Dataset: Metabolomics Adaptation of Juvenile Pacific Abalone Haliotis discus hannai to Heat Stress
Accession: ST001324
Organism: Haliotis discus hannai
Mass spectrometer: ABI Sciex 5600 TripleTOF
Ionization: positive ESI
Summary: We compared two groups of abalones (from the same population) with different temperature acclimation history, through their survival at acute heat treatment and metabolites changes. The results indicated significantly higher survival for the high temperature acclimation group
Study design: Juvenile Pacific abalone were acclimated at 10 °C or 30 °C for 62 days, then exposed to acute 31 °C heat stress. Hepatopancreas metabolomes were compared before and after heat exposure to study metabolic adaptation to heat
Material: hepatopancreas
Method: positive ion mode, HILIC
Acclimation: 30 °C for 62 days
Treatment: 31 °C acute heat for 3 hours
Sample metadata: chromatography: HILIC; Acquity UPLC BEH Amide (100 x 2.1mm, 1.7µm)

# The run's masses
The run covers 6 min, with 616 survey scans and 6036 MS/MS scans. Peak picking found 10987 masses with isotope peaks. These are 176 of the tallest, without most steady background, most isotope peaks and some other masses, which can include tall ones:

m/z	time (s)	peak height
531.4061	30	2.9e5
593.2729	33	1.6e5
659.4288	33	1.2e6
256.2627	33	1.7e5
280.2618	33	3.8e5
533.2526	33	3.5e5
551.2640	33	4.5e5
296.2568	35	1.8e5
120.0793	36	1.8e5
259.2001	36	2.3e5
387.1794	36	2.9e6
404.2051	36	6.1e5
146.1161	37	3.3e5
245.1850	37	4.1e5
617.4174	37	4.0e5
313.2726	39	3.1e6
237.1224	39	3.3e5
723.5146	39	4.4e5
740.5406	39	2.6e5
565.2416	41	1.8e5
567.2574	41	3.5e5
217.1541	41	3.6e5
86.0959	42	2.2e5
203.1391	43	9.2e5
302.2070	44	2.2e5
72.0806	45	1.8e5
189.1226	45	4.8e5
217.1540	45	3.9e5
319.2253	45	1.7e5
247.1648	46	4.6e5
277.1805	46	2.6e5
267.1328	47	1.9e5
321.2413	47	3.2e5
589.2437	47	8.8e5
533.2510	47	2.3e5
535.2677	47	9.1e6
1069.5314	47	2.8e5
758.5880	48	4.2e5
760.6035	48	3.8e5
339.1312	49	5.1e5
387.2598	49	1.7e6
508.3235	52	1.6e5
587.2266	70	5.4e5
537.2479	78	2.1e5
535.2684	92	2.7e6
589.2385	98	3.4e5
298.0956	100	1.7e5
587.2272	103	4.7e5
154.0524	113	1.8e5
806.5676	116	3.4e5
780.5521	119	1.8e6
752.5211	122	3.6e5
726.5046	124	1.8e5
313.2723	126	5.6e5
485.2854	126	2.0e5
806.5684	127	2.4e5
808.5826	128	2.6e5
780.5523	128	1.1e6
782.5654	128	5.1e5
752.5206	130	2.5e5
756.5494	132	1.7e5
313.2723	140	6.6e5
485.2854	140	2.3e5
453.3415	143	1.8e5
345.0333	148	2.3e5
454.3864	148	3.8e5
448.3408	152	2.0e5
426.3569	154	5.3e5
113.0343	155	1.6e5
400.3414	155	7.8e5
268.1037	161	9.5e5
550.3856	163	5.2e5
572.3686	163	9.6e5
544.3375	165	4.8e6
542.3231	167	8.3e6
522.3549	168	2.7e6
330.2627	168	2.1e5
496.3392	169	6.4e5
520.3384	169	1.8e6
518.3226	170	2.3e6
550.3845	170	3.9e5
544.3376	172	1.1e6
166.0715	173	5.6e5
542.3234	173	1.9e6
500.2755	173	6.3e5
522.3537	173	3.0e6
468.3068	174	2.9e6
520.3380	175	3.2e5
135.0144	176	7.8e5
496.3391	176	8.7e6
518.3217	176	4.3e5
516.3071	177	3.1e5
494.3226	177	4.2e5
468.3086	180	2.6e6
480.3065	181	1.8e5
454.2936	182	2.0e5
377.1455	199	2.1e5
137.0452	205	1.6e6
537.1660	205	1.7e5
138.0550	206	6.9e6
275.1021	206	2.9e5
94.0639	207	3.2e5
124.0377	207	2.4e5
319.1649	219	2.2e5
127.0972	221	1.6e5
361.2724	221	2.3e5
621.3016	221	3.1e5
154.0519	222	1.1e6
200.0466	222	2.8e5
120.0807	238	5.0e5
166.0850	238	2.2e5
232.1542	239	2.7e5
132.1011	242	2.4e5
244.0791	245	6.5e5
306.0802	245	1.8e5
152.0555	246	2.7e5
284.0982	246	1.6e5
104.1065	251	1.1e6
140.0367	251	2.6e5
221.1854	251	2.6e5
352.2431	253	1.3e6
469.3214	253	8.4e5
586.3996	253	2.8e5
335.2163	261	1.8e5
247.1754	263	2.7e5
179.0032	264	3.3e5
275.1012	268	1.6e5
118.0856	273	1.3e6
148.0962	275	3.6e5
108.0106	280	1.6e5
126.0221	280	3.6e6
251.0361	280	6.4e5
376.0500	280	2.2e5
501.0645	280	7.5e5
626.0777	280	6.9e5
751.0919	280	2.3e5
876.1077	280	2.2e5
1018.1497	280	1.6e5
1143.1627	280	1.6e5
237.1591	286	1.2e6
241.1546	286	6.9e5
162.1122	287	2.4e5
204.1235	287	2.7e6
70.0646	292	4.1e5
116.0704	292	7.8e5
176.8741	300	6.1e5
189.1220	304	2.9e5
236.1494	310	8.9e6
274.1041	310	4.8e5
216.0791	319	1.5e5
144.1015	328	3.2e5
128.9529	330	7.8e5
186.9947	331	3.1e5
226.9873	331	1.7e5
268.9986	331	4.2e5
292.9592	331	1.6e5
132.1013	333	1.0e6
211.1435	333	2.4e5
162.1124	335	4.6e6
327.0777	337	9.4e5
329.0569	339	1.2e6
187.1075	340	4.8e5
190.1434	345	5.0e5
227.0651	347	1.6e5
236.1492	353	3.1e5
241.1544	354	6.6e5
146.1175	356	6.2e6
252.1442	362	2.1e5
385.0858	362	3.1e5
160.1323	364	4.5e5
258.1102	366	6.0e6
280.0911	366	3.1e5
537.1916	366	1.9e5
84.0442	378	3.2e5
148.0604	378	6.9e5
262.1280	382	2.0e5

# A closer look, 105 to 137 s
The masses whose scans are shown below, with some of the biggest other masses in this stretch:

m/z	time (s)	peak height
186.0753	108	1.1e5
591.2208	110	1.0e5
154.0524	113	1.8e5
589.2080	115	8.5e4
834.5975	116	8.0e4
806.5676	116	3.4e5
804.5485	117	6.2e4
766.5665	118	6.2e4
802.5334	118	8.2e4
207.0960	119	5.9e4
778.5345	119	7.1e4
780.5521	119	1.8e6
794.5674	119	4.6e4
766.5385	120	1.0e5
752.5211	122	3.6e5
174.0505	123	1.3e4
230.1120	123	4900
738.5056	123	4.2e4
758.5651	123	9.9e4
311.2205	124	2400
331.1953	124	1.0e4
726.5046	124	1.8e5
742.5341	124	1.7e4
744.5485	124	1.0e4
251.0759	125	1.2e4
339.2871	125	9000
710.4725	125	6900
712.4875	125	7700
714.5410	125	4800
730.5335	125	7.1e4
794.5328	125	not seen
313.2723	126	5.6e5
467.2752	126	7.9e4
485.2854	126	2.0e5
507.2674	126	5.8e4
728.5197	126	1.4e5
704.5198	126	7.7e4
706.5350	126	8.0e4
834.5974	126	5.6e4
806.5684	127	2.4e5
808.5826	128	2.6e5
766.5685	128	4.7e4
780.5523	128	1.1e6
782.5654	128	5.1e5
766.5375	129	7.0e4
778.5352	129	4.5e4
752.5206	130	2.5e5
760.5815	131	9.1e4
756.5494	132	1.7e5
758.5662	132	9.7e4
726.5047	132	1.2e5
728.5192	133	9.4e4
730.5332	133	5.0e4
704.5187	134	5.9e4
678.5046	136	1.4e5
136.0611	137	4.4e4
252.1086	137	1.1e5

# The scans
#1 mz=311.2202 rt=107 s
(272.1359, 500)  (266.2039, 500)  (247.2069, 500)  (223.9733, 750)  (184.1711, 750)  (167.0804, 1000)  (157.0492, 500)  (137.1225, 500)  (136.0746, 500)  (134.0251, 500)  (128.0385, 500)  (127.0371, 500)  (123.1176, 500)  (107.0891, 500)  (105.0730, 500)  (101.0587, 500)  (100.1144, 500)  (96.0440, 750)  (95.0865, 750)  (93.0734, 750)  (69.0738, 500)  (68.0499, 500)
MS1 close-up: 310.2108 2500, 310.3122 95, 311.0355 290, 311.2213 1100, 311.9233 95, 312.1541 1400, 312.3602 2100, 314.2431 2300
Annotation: Best ion formula, uncertain: C18H31O4+. The call may need more than this one scan. Some main peaks are unassigned, so the spectrum may be mixed.

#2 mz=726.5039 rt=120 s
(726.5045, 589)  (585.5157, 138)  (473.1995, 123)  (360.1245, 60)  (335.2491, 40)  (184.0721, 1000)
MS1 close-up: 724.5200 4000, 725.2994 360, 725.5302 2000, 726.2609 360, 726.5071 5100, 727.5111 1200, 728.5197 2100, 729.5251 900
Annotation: Composition C38H74NNaO8P+; not identified further. This ion alone may not settle the call. Confidence 0.92.

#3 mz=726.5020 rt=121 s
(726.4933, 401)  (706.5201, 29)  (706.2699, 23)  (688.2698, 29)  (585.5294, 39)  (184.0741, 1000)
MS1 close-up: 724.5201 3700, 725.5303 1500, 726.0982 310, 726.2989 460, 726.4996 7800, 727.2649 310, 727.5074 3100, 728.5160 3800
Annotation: Fragments are those of a phosphatidylcholine. Mass fits PC 32:4, C40H72NO8P, as [M+H]+.
Annotated peaks:
  m/z 184.0741 C5H15NO4P+

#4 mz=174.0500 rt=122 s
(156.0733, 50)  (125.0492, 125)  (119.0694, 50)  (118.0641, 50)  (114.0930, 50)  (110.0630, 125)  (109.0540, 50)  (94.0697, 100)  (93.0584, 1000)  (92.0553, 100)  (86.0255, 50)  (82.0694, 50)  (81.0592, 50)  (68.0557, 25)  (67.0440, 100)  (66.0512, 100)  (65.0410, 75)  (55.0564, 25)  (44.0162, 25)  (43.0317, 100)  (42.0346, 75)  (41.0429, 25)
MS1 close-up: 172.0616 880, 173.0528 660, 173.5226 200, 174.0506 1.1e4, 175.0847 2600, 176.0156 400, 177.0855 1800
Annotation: Fragments with one fitting formula: 42.0346 C2H4N+.

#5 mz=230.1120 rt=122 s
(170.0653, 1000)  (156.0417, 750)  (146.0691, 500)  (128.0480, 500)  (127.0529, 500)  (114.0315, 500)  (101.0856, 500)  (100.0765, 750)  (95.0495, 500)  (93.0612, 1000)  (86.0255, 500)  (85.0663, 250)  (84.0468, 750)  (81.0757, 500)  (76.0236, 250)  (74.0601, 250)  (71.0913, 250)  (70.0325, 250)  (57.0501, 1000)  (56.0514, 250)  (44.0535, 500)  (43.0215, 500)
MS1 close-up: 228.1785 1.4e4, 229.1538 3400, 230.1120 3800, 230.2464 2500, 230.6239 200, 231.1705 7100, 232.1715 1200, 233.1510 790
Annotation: Fragments with one fitting formula: 74.0601 C3H8NO+, 56.0514 C3H6N+.

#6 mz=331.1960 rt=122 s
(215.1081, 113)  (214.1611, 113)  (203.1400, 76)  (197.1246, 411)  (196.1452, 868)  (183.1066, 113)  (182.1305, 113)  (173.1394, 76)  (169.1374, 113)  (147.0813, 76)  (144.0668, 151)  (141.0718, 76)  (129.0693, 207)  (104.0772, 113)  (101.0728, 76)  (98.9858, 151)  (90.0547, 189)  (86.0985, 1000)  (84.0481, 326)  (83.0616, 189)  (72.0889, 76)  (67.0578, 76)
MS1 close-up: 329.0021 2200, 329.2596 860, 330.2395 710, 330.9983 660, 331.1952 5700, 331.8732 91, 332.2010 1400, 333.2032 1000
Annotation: Likely formula C14H26N4O5 ([M+H]+, ion C14H27N4O5+). Confidence 0.93.
Chance of each structure for C14H26N4O5 [M+H]+:
  Gln-Leu-Ala, CC(C)CC(NC(=O)C(N)CCC(N)=O)C(=O)NC(C)C(=O)O, p=0.19
  something else, p=0.81
Annotated peaks:
  m/z 83.0616 C4H7N2+
  m/z 86.0985 C5H12N+
  m/z 90.0547 C3H8NO2+
  m/z 101.0728 C4H9N2O+
  m/z 129.0693 C10H9+
  m/z 141.0718 C11H9+
  m/z 144.0668 C6H10NO3+
  m/z 147.0813 C10H11O+
  m/z 173.1394 C7H17N4O+
  m/z 182.1305 C9H16N3O+
  m/z 196.1452 C10H18N3O+
  m/z 197.1246 C5H17N4O4+
  m/z 203.1400 C9H19N2O3+

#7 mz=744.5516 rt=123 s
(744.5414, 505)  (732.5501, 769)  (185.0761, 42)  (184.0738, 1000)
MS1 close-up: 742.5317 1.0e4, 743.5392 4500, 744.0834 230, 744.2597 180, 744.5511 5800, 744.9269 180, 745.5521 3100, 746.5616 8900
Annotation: Composition C41H79NO8P+; not identified further. Confidence 1.00. Likely class: Glycerophospholipids.
Annotated peaks:
  m/z 184.0738 C5H15NO4P+

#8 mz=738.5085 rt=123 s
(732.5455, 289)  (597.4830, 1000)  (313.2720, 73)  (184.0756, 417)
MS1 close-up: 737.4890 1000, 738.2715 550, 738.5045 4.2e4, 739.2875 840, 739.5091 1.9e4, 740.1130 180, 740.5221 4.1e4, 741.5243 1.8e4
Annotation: Composition C41H73NO8P+; not identified further. Confidence 0.90.

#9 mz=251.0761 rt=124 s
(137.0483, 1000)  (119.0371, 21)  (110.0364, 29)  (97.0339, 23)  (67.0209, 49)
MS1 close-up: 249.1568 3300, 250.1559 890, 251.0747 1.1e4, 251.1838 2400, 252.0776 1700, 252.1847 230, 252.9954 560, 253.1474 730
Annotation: Likely formula C10H10N4O4 ([M+H]+, ion C10H11N4O4+). Confidence 0.99.
Chance of each structure for C10H10N4O4 [M+H]+:
  O=c1[nH]cnc2c1ncn2C1OC(CO)=CC1O, p=0.07
  O=c1[nH]cnc2c1ncn2C1C=C(O)C(CO)O1 (in silico), p=0.04
  something else, p=0.89

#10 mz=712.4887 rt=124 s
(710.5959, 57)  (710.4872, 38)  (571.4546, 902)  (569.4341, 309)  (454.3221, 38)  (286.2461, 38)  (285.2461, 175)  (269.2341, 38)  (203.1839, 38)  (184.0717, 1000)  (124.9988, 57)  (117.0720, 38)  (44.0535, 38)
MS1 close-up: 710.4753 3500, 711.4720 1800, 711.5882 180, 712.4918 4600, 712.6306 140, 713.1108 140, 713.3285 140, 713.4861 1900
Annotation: Composition C37H72NNaO8P+; not identified further. This ion alone may not settle the call. Confidence 0.97.
Annotated peaks:
  m/z 285.2461 C17H33O3+

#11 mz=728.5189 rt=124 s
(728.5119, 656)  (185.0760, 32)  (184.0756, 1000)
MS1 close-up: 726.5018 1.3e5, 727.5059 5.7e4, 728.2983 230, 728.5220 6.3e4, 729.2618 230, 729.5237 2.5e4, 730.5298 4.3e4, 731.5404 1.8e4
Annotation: Fragments are those of a phosphatidylcholine. Mass fits PC 32:3, C40H74NO8P, as [M+H]+. Only the total of carbons and double bonds is known.

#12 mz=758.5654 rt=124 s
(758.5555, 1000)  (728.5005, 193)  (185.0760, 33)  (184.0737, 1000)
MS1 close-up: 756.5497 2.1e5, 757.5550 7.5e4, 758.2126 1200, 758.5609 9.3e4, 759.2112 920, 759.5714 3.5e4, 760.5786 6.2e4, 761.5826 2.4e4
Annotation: Fragments are those of a phosphatidylcholine. Mass fits PC 34:2, C42H80NO8P, as [M+H]+.
Annotated peaks:
  m/z 184.0737 C5H15NO4P+

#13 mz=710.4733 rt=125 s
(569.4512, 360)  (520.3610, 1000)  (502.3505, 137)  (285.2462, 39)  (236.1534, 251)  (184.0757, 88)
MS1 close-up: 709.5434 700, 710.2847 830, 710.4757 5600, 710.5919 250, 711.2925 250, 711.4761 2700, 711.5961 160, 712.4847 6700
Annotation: Ranked ion formulas (unconfirmed): C39H69NO8P+, score 0.52; C46H64NO5+, score 0.12. The first would be C39H68NO8P as [M+H]+. Assuming C39H69NO8P+: assigned product ions: 520.3610 C30H51NO4P+, 236.1534 C10H22NO5+.

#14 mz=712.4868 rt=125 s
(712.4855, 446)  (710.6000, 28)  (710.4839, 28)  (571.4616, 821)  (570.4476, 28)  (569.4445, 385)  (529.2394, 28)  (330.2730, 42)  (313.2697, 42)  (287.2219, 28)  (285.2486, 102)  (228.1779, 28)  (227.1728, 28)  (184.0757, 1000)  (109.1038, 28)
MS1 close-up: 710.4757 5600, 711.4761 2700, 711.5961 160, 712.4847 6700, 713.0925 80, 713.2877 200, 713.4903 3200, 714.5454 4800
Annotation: Composition C37H72NNaO8P+; not identified further. This ion alone may not settle the call.

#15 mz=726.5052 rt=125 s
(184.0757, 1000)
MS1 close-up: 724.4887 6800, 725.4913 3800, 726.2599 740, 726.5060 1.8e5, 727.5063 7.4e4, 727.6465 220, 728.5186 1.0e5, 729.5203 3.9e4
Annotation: Composition C38H74NNaO8P+; not identified further. Confidence 0.98. Likely class: Glycerophospholipids. This ion alone may not settle the call.

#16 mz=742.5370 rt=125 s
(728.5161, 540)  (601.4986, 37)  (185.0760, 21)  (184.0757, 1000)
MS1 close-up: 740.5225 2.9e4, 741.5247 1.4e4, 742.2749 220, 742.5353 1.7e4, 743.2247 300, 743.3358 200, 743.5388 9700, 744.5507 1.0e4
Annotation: Best ion formula, uncertain: C41H77NO8P+. Confidence 0.82. Likely class: Glycerophospholipids.

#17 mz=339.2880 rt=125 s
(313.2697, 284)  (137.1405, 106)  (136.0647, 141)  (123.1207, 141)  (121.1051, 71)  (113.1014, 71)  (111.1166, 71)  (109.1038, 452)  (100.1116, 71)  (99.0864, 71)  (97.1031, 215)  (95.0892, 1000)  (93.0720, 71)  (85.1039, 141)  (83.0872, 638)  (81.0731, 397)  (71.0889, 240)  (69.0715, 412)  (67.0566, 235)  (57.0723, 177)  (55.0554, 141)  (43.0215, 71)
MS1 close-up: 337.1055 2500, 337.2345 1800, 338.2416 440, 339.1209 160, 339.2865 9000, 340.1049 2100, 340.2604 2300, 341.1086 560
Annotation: Best ion formula, uncertain: C21H39O3+. Possibly formed in the source. Some main peaks are unassigned, so the spectrum may be mixed.

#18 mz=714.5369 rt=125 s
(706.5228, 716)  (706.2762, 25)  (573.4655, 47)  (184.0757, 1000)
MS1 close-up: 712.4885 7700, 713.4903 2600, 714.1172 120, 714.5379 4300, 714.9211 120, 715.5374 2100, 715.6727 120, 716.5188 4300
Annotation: Lipid: PC O-32:3 (C40H76NO7P, [M+H]+).
Annotated peaks:
  m/z 573.4655 C33H66O5P+

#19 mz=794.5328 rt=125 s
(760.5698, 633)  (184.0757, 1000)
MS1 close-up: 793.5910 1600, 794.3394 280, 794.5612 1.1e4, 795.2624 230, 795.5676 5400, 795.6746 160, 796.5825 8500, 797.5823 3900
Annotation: Likely formula C44H76NO9P ([M+H]+, ion C44H77NO9P+). Confidence 0.81.

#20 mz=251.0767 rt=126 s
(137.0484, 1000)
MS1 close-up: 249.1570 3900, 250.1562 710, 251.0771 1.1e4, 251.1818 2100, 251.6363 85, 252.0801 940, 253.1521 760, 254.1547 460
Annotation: Likely formula C10H10N4O4 ([M+H]+, ion C10H11N4O4+). Confidence 0.99.
Chance of each structure for C10H10N4O4 [M+H]+:
  O=c1[nH]cnc2c1ncn2C1OC(CO)=CC1O, p=0.07
  O=c1[nH]cnc2c1ncn2C1C=C(O)C(CO)O1 (in silico), p=0.04
  something else, p=0.89

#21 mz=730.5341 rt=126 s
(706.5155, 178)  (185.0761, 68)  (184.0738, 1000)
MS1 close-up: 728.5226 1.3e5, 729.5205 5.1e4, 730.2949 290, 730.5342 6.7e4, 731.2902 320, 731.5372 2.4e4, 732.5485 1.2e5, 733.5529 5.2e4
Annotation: PC 32:2, C40H76NO8P, [M+H]+; phosphatidylcholine by its class-specific fragments.
Annotated peaks:
  m/z 184.0738 C5H15NO4P+

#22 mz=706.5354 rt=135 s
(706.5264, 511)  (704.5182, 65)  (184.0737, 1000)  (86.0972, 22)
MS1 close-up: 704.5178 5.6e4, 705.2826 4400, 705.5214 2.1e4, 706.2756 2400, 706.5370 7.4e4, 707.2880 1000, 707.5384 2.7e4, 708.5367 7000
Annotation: Lipid: PC 30:0 (C38H76NO8P, [M+H]+).
Annotated peaks:
  m/z 184.0737 C5H15NO4P+

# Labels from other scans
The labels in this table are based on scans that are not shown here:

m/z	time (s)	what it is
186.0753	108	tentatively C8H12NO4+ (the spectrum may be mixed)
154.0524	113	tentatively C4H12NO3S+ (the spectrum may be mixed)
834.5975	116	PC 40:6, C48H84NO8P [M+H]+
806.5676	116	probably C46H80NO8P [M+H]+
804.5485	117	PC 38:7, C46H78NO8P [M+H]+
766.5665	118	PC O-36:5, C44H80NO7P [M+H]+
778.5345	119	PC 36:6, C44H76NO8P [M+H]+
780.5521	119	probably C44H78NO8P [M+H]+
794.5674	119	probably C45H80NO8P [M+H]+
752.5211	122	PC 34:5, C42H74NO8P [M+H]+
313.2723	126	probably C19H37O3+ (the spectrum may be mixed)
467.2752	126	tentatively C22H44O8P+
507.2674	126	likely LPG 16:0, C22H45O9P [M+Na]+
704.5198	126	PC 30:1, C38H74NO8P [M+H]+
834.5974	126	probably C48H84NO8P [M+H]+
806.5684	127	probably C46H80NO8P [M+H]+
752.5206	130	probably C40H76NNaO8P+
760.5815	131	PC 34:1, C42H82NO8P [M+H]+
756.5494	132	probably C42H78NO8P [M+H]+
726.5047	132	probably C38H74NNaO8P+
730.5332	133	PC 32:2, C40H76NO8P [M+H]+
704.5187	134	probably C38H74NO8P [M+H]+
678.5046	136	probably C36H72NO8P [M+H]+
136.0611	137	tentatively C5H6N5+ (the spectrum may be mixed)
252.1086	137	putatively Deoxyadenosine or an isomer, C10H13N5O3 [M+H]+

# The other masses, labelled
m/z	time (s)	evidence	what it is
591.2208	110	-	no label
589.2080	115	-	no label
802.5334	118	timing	probably [M+Na]+ of the molecule that gives 780.5521 (C44H78NO8P)
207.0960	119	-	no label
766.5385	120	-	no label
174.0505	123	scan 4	no label
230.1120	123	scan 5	no label
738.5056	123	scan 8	C41H73NO8P+
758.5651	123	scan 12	PC 34:2, C42H80NO8P [M+H]+
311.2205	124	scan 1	tentatively C18H31O4+ (the spectrum may be mixed)
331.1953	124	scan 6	probably C14H26N4O5 [M+H]+
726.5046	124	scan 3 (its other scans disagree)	PC 32:4, C40H72NO8P [M+H]+
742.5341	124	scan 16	tentatively C41H77NO8P+
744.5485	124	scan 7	C41H79NO8P+
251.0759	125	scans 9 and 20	probably C10H10N4O4 [M+H]+
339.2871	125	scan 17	tentatively C21H39O3+ (the spectrum may be mixed)
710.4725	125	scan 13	no label
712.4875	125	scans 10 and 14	probably C37H72NNaO8P+
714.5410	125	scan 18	PC O-32:3, C40H76NO7P [M+H]+
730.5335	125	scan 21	PC 32:2, C40H76NO8P [M+H]+
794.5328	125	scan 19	probably C44H76NO9P [M+H]+ (not in the survey scan, so doubtful)
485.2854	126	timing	probably [M+H]+ of the molecule that gives 507.2674 (likely LPG 16:0)
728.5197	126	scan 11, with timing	PC 32:3, C40H74NO8P [M+H]+, though it may just be [M+Na]+ of the molecule that gives 706.5350 (PC 30:0)
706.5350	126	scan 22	PC 30:0, C38H76NO8P [M+H]+
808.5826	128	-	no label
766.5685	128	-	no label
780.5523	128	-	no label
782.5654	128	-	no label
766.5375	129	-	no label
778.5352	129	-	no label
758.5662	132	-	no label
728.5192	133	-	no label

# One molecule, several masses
- At 119 s, 2 masses probably come from one molecule, C44H78NO8P: 780.5521 [M+H]+ and 802.5334 [M+Na]+.
- At 126 s, 2 masses probably come from one molecule, likely LPG 16:0 (C22H45O9P): 507.2674 [M+Na]+ and 485.2854 [M+H]+.